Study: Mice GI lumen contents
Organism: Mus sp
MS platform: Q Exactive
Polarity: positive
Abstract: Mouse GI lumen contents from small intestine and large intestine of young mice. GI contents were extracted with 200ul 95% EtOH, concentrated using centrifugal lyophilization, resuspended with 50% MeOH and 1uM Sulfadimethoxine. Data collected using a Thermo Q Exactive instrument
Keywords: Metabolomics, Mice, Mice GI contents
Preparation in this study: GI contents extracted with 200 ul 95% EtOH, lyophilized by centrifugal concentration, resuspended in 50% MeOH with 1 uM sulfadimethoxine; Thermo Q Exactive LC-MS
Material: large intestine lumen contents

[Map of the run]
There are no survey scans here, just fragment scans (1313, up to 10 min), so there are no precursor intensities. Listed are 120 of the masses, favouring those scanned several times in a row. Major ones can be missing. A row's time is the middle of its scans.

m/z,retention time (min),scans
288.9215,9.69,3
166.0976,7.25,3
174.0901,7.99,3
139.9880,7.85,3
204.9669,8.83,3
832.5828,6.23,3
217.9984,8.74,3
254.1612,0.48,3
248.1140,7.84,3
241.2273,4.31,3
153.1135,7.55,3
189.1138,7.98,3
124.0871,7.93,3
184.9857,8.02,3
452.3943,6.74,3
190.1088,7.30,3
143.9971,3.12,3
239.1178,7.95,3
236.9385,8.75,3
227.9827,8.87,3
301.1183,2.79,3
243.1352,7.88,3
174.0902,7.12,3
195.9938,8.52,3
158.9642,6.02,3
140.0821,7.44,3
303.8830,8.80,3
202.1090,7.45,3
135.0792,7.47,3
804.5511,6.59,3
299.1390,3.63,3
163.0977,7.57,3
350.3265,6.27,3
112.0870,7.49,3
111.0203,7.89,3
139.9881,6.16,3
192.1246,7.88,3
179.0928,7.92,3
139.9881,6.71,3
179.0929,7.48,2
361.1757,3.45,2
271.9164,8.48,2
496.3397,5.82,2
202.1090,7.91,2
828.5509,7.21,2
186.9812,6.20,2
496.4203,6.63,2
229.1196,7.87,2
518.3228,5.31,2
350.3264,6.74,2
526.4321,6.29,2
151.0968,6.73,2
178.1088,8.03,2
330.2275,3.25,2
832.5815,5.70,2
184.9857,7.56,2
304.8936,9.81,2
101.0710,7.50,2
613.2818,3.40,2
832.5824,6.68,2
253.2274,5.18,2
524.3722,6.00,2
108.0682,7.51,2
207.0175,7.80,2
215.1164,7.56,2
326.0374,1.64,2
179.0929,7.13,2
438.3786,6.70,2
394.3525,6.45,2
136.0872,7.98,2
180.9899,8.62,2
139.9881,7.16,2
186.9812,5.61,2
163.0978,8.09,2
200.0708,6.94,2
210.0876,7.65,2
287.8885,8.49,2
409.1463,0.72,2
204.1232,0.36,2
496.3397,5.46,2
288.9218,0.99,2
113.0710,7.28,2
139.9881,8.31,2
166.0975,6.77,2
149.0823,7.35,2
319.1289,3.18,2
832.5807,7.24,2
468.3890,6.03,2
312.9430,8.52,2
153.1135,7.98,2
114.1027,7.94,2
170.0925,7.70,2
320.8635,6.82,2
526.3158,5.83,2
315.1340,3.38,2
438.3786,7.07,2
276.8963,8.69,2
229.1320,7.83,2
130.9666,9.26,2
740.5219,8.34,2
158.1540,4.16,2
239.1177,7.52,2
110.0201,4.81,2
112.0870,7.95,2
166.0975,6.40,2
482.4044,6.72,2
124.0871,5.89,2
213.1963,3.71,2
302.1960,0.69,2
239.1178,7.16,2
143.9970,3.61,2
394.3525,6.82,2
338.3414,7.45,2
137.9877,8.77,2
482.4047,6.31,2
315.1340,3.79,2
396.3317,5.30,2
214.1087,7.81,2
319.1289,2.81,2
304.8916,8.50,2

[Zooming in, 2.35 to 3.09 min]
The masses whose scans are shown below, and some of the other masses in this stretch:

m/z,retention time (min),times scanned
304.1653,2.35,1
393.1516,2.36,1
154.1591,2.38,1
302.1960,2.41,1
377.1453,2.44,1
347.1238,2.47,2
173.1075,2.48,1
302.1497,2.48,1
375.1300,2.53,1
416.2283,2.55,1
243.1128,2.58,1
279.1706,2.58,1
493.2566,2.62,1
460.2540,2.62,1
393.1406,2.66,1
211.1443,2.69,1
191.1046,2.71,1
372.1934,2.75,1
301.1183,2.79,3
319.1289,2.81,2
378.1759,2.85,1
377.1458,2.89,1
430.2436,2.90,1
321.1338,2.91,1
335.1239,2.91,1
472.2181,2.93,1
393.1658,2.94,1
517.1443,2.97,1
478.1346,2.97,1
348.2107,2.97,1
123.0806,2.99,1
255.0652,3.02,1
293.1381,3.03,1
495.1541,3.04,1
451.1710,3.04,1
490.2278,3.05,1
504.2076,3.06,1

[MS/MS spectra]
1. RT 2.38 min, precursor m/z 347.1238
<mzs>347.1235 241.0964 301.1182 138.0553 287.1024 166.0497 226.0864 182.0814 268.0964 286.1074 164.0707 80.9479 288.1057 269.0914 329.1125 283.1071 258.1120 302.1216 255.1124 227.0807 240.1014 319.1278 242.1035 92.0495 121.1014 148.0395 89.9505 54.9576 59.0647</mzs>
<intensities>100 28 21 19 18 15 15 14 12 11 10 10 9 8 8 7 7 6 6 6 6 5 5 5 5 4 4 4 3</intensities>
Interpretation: C17H19N2O6+; most likely C17H18N2O6 as [M+H]+. No structure assigned.
Peaks: 347.1235 C17H19N2O6+ (precursor) | 329.1125 C17H17N2O5+ (loss of H2O) | 319.1278 C16H19N2O5+ (loss of CO) | 301.1182 C16H17N2O4+ (loss of CH2O2) | 287.1024 C15H15N2O4+ (loss of C2H4O2) | 286.1074 C16H16NO4+ (loss of CH3NO2) | 283.1071 C16H15N2O3+ (loss of CH2O2 + H2O) | 269.0914 C15H13N2O3+ (loss of C2H6O3) | 268.0964 C16H14NO3+ (loss of CH5NO3) | 258.1120 C15H16NO3+ (loss of C2H3NO3) | 255.1124 C15H15N2O2+ (loss of C2H4O4) | 241.0964 C14H13N2O2+ | 240.1014 C15H14NO2+ | 227.0807 C13H11N2O2+ | 226.0864 C14H12NO2+ | 182.0814 C9H12NO3+ | 166.0497 C8H8NO3+ | 164.0707 C9H10NO2+ | 148.0395 C8H6NO2+ | 138.0553 C7H8NO2+ | 121.1014 C9H13+ | 92.0495 C6H6N+

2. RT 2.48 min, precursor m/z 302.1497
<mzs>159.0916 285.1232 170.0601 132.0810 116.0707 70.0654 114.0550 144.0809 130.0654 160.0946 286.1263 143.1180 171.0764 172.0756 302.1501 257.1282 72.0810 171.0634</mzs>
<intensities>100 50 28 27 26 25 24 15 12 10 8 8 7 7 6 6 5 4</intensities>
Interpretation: [M+H]+ of C16H19N3O3. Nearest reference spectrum trp-pro, NC(Cc1c[nH]c2ccccc12)C(=O)N1CCCC1C(=O)O; the fit is partial, so an isomer is as likely. Compound class: Organic acids and derivatives / Carboxylic acids and derivatives.
Peaks: 302.1501 C16H20N3O3+ (precursor) | 285.1232 C16H17N2O3+ (loss of NH3) | 257.1282 C15H17N2O2+ (loss of CH3NO) | 170.0601 C11H8NO+ | 159.0916 C10H11N2+ | 144.0809 C10H10N+ | 132.0810 C9H10N+

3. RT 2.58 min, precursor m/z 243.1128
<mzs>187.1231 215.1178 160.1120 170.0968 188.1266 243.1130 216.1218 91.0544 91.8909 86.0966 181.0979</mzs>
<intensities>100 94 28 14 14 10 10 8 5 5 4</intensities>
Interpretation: The ion is C14H15N2O2+.
Peaks: 243.1130 C14H15N2O2+ (precursor) | 215.1178 C13H15N2O+ (loss of CO) | 187.1231 C12H15N2+ (loss of C2O2) | 170.0968 C12H12N+ (loss of C2H3NO2) | 160.1120 C11H14N+ (loss of C3HNO2) | 91.0544 C7H7+

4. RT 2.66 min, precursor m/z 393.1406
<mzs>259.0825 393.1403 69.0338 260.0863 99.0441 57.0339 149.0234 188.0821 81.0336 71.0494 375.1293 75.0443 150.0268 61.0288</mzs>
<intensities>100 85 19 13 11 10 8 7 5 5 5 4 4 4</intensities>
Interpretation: C17H21N4O7+; most likely C17H20N4O7 as [M+H]+. No structure assigned. Class: Pteridines and derivatives.
Peaks: 393.1403 C17H21N4O7+ (precursor) | 375.1293 C17H19N4O6+ (loss of H2O) | 259.0825 C12H11N4O3+ | 188.0821 C10H10N3O+ | 149.0234 C8H5O3+ | 99.0441 C5H7O2+ | 81.0336 C5H5O+ | 75.0443 C3H7O2+ | 71.0494 C4H7O+ | 69.0338 C4H5O+ | 61.0288 C2H5O2+ | 57.0339 C3H5O+
Chance of each structure for C17H20N4O7 [M+H]+: Cc1cc2nc3c(=O)[nH]c(=O)nc-3n(CC(O)C(O)C(O)CO)c2cc1CO 19% | Riboflavol, Cc1cc2nc3c(=O)n(O)c(=O)nc-3n(CC(O)C(O)C(O)CO)c2cc1C 16% | Cc1cc2c(nc3c(=O)[nH]c(=O)nc-3n2CC(O)C(O)C(O)CO)c(O)c1C (in silico) 9% | Cc1cc2c(cc1C)[n+]([O-])c1c(=O)[nH]c(=O)nc-1n2CC(O)C(O)C(O)CO 5% | Cc1cc2nc3c(=O)[nH]c(=O)nc-3n(CC(O)C(O)C(O)CO)c2c(O)c1C (in silico) 4% | something else 47%

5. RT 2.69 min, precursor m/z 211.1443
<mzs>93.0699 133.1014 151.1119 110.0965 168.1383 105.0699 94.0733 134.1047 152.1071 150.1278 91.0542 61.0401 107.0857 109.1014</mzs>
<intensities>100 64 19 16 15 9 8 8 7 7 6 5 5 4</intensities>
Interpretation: The ion is C11H19N2O2+.
Peaks: 168.1383 C10H18NO+ (loss of HNCO) | 152.1071 C9H14NO+ (loss of C2H5NO) | 151.1119 C10H15O+ (loss of CH4N2O) | 150.1278 C10H16N+ (loss of CH3NO2) | 133.1014 C10H13+ (loss of CH6N2O2) | 110.0965 C7H12N+ | 109.1014 C8H13+ | 107.0857 C8H11+ | 105.0699 C8H9+ | 93.0699 C7H9+ | 91.0542 C7H7+

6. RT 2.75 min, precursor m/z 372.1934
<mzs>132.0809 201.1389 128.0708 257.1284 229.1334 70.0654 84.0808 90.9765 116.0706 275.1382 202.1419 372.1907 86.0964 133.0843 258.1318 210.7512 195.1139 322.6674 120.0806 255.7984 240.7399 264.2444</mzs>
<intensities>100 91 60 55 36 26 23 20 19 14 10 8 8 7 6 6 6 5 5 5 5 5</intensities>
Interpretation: C20H26N3O4+; most likely C20H25N3O4 as [M+H]+. No structure assigned. Class: Carboxylic acids and derivatives.
Peaks: 372.1907 C20H26N3O4+ (precursor) | 275.1382 C15H19N2O3+ (loss of C5H7NO) | 257.1284 C15H17N2O2+ | 229.1334 C14H17N2O+ | 201.1389 C13H17N2+ | 195.1139 C10H15N2O2+ | 132.0809 C9H10N+ | 128.0708 C6H10NO2+ | 120.0806 C8H10N+ | 116.0706 C5H10NO2+ | 86.0964 C5H12N+ | 84.0808 C5H10N+ | 70.0654 C4H8N+

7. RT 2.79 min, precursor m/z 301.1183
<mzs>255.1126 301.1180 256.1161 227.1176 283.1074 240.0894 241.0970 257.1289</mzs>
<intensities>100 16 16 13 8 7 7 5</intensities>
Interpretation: C16H17N2O4+; most likely C16H16N2O4 as [M+H]+. No structure assigned.
Peaks: 301.1180 C16H17N2O4+ (precursor) | 283.1074 C16H15N2O3+ (loss of H2O) | 257.1289 C15H17N2O2+ (loss of CO2) | 255.1126 C15H15N2O2+ (loss of CH2O2) | 241.0970 C14H13N2O2+ (loss of C2H4O2) | 227.1176 C14H15N2O+ (loss of C2H2O3)

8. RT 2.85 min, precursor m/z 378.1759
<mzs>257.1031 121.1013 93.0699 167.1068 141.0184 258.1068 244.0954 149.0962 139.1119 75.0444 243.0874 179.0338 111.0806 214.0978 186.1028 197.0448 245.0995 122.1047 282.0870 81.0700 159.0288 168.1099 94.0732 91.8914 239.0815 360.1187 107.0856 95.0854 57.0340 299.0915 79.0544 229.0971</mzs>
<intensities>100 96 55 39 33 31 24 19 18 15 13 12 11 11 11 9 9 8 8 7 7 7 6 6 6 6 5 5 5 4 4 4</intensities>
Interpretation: C16H28NO9+; most likely C16H24O9 as [M+NH4]+. No structure assigned.
Peaks: 257.1031 C12H17O6+ | 243.0874 C11H15O6+ | 197.0448 C9H9O5+ | 179.0338 C9H7O4+ | 167.1068 C10H15O2+ | 159.0288 C6H7O5+ | 149.0962 C10H13O+ | 141.0184 C6H5O4+ | 139.1119 C9H15O+ | 121.1013 C9H13+ | 111.0806 C7H11O+ | 107.0856 C8H11+ | 95.0854 C7H11+ | 93.0699 C7H9+ | 81.0700 C6H9+ | 79.0544 C6H7+ | 75.0444 C3H7O2+ | 57.0340 C3H5O+
Chance of each structure for C16H24O9 [M+NH4]+: CC(=CCO)CCC=C(C)C(=O)OC1OC(C(=O)O)C(O)C(O)C1O (in silico) 8% | CC(=CC1C(C(=O)OC2OC(C(=O)O)C(O)C(O)C2O)C1(C)C)CO 5% | something else 87%

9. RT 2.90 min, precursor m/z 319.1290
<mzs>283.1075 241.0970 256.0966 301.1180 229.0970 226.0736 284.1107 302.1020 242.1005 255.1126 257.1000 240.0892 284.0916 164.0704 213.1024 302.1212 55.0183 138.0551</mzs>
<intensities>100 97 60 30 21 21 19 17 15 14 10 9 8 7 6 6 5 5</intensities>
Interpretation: C16H19N2O5+; most likely C16H18N2O5 as [M+H]+. No structure assigned.
Peaks: 302.1020 C16H16NO5+ (loss of NH3) | 301.1180 C16H17N2O4+ (loss of H2O) | 284.0916 C16H14NO4+ (loss of H2O + NH3) | 283.1075 C16H15N2O3+ (loss of 2 H2O) | 256.0966 C15H14NO3+ (loss of CH5NO2) | 255.1126 C15H15N2O2+ (loss of CH2O2 + H2O) | 241.0970 C14H13N2O2+ (loss of C2H6O3) | 229.0970 C13H13N2O2+ (loss of C3H6O3) | 226.0736 C13H10N2O2+• | 213.1024 C13H13N2O+ | 164.0704 C9H10NO2+ | 138.0551 C7H8NO2+ | 55.0183 C3H3O+
Chance of each structure for C16H18N2O5 [M+H]+: C=CC1=C(C)C(=O)NC1(O)C=C1NC(=O)C(CCC(=O)O)=C1C 19% | C=CC1=C(C)C(=O)NC1=CC1(O)NC(=O)C(CCC(=O)O)=C1C 8% | C=CC1=C(C)C(O)(C=C2NC(=O)C(CCC(=O)O)=C2C)NC1=O 6% | something else 67%

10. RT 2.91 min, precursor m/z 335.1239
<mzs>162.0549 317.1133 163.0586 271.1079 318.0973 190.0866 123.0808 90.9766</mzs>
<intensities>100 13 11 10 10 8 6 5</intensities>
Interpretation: Best ion formula, uncertain: C16H19N2O6+.
Peaks: 318.0973 C16H16NO6+ (loss of NH3) | 317.1133 C16H17N2O5+ (loss of H2O) | 271.1079 C15H15N2O3+ (loss of CH2O2 + H2O) | 190.0866 C11H12NO2+ | 162.0549 C9H8NO2+ | 123.0808 C8H11O+

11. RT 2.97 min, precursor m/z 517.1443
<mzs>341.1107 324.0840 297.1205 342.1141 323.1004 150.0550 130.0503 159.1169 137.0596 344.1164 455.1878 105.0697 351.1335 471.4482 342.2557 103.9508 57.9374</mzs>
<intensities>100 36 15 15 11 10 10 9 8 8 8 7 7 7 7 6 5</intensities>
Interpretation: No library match. Formula: undetermined. Fragments with one fitting formula: 159.1169 C12H15+, 130.0503 C5H8NO3+, 105.0697 C8H9+.

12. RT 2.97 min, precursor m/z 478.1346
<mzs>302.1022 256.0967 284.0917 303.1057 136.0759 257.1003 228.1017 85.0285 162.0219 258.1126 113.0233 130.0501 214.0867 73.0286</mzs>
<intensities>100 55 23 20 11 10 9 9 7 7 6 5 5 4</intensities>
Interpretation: The ion is C22H24NO11+.
Peaks: 302.1022 C16H16NO5+ | 284.0917 C16H14NO4+ | 258.1126 C15H16NO3+ | 256.0967 C15H14NO3+ | 228.1017 C14H14NO2+ | 214.0867 C13H12NO2+ | 136.0759 C8H10NO+ | 130.0501 C5H8NO3+ | 113.0233 C5H5O3+ | 85.0285 C4H5O2+ | 73.0286 C3H5O2+

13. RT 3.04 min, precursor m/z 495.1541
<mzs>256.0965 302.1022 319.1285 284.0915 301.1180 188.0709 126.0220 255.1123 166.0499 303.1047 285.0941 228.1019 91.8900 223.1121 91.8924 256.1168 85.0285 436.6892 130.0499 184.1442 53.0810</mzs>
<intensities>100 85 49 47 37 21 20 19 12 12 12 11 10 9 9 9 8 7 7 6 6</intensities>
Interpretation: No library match. Ranked ion formulas (unconfirmed): C21H27N4O8S+ 0.16. Fragments with one fitting formula: 130.0499 C5H8NO3+, 85.0285 C4H5O2+.

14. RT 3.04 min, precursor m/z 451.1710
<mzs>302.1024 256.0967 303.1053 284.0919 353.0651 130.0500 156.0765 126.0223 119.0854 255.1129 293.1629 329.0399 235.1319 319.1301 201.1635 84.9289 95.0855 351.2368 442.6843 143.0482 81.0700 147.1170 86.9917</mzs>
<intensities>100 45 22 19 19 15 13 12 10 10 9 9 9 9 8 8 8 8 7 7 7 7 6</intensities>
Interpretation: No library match. Formula: undetermined. Fragments with one fitting formula: 156.0765 C6H10N3O2+, 147.1170 C11H15+, 130.0500 C5H8NO3+, 119.0854 C9H11+, 95.0855 C7H11+, 81.0700 C6H9+.

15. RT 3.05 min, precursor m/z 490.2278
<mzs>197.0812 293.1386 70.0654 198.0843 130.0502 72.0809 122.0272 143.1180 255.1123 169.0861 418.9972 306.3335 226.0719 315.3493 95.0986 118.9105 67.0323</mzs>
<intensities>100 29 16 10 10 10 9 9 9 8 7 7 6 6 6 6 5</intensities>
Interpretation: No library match. Formula: undetermined. Fragments with one fitting formula: 143.1180 C7H15N2O+, 130.0502 C5H8NO3+, 72.0809 C4H10N+, 70.0654 C4H8N+. Possible markers: 70.0654 (proline immonium).

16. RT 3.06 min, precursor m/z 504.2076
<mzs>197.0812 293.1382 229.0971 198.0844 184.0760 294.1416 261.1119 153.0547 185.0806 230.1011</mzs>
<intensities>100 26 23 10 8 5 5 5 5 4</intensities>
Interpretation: C22H34NO12+; most likely C22H30O12 as [M+NH4]+. No structure assigned.
Peaks: 293.1382 C16H21O5+ | 261.1119 C15H17O4+ | 197.0812 C10H13O4+ | 185.0806 C9H13O4+ | 184.0760 C12H10NO+ | 153.0547 C8H9O3+

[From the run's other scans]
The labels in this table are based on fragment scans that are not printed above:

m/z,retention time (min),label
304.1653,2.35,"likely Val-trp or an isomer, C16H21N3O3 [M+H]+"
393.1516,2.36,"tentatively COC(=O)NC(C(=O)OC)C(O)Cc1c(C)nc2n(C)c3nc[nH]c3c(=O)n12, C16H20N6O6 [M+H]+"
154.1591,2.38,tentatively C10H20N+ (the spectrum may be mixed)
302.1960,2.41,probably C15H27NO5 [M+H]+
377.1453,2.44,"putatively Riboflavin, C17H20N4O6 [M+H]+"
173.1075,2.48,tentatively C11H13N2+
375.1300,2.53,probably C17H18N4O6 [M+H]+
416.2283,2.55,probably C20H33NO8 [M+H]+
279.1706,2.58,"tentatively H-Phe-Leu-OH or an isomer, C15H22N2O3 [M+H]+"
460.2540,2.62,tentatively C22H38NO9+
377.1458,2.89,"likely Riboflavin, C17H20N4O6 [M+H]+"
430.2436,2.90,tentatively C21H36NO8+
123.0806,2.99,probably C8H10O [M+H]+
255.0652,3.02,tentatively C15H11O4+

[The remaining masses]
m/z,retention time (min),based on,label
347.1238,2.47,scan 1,probably C17H18N2O6 [M+H]+
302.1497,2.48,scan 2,"tentatively trp-pro or an isomer, C16H19N3O3 [M+H]+"
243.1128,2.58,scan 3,C14H15N2O2+
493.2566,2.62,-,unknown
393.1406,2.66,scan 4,probably C17H20N4O7 [M+H]+
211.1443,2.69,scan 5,C11H19N2O2+
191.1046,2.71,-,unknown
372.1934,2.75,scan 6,probably C20H25N3O4 [M+H]+
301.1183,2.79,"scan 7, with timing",probably [M+H-H2O]+ of the molecule that gives 319.1289 (C16H18N2O5)
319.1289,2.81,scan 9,probably C16H18N2O5 [M+H]+
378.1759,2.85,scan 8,probably C16H24O9 [M+NH4]+
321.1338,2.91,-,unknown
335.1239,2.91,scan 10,tentatively C16H19N2O6+
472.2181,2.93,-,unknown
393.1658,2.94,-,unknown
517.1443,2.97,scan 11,unknown
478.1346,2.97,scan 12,C22H24NO11+
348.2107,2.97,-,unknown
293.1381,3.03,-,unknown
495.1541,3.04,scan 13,unknown
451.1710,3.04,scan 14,unknown
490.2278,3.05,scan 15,unknown
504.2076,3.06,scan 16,probably C22H30O12 [M+NH4]+

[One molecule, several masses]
- At 2.81 min, 2 masses probably come from one molecule, C16H18N2O5: 319.1289 [M+H]+ and 301.1183 [M+H-H2O]+.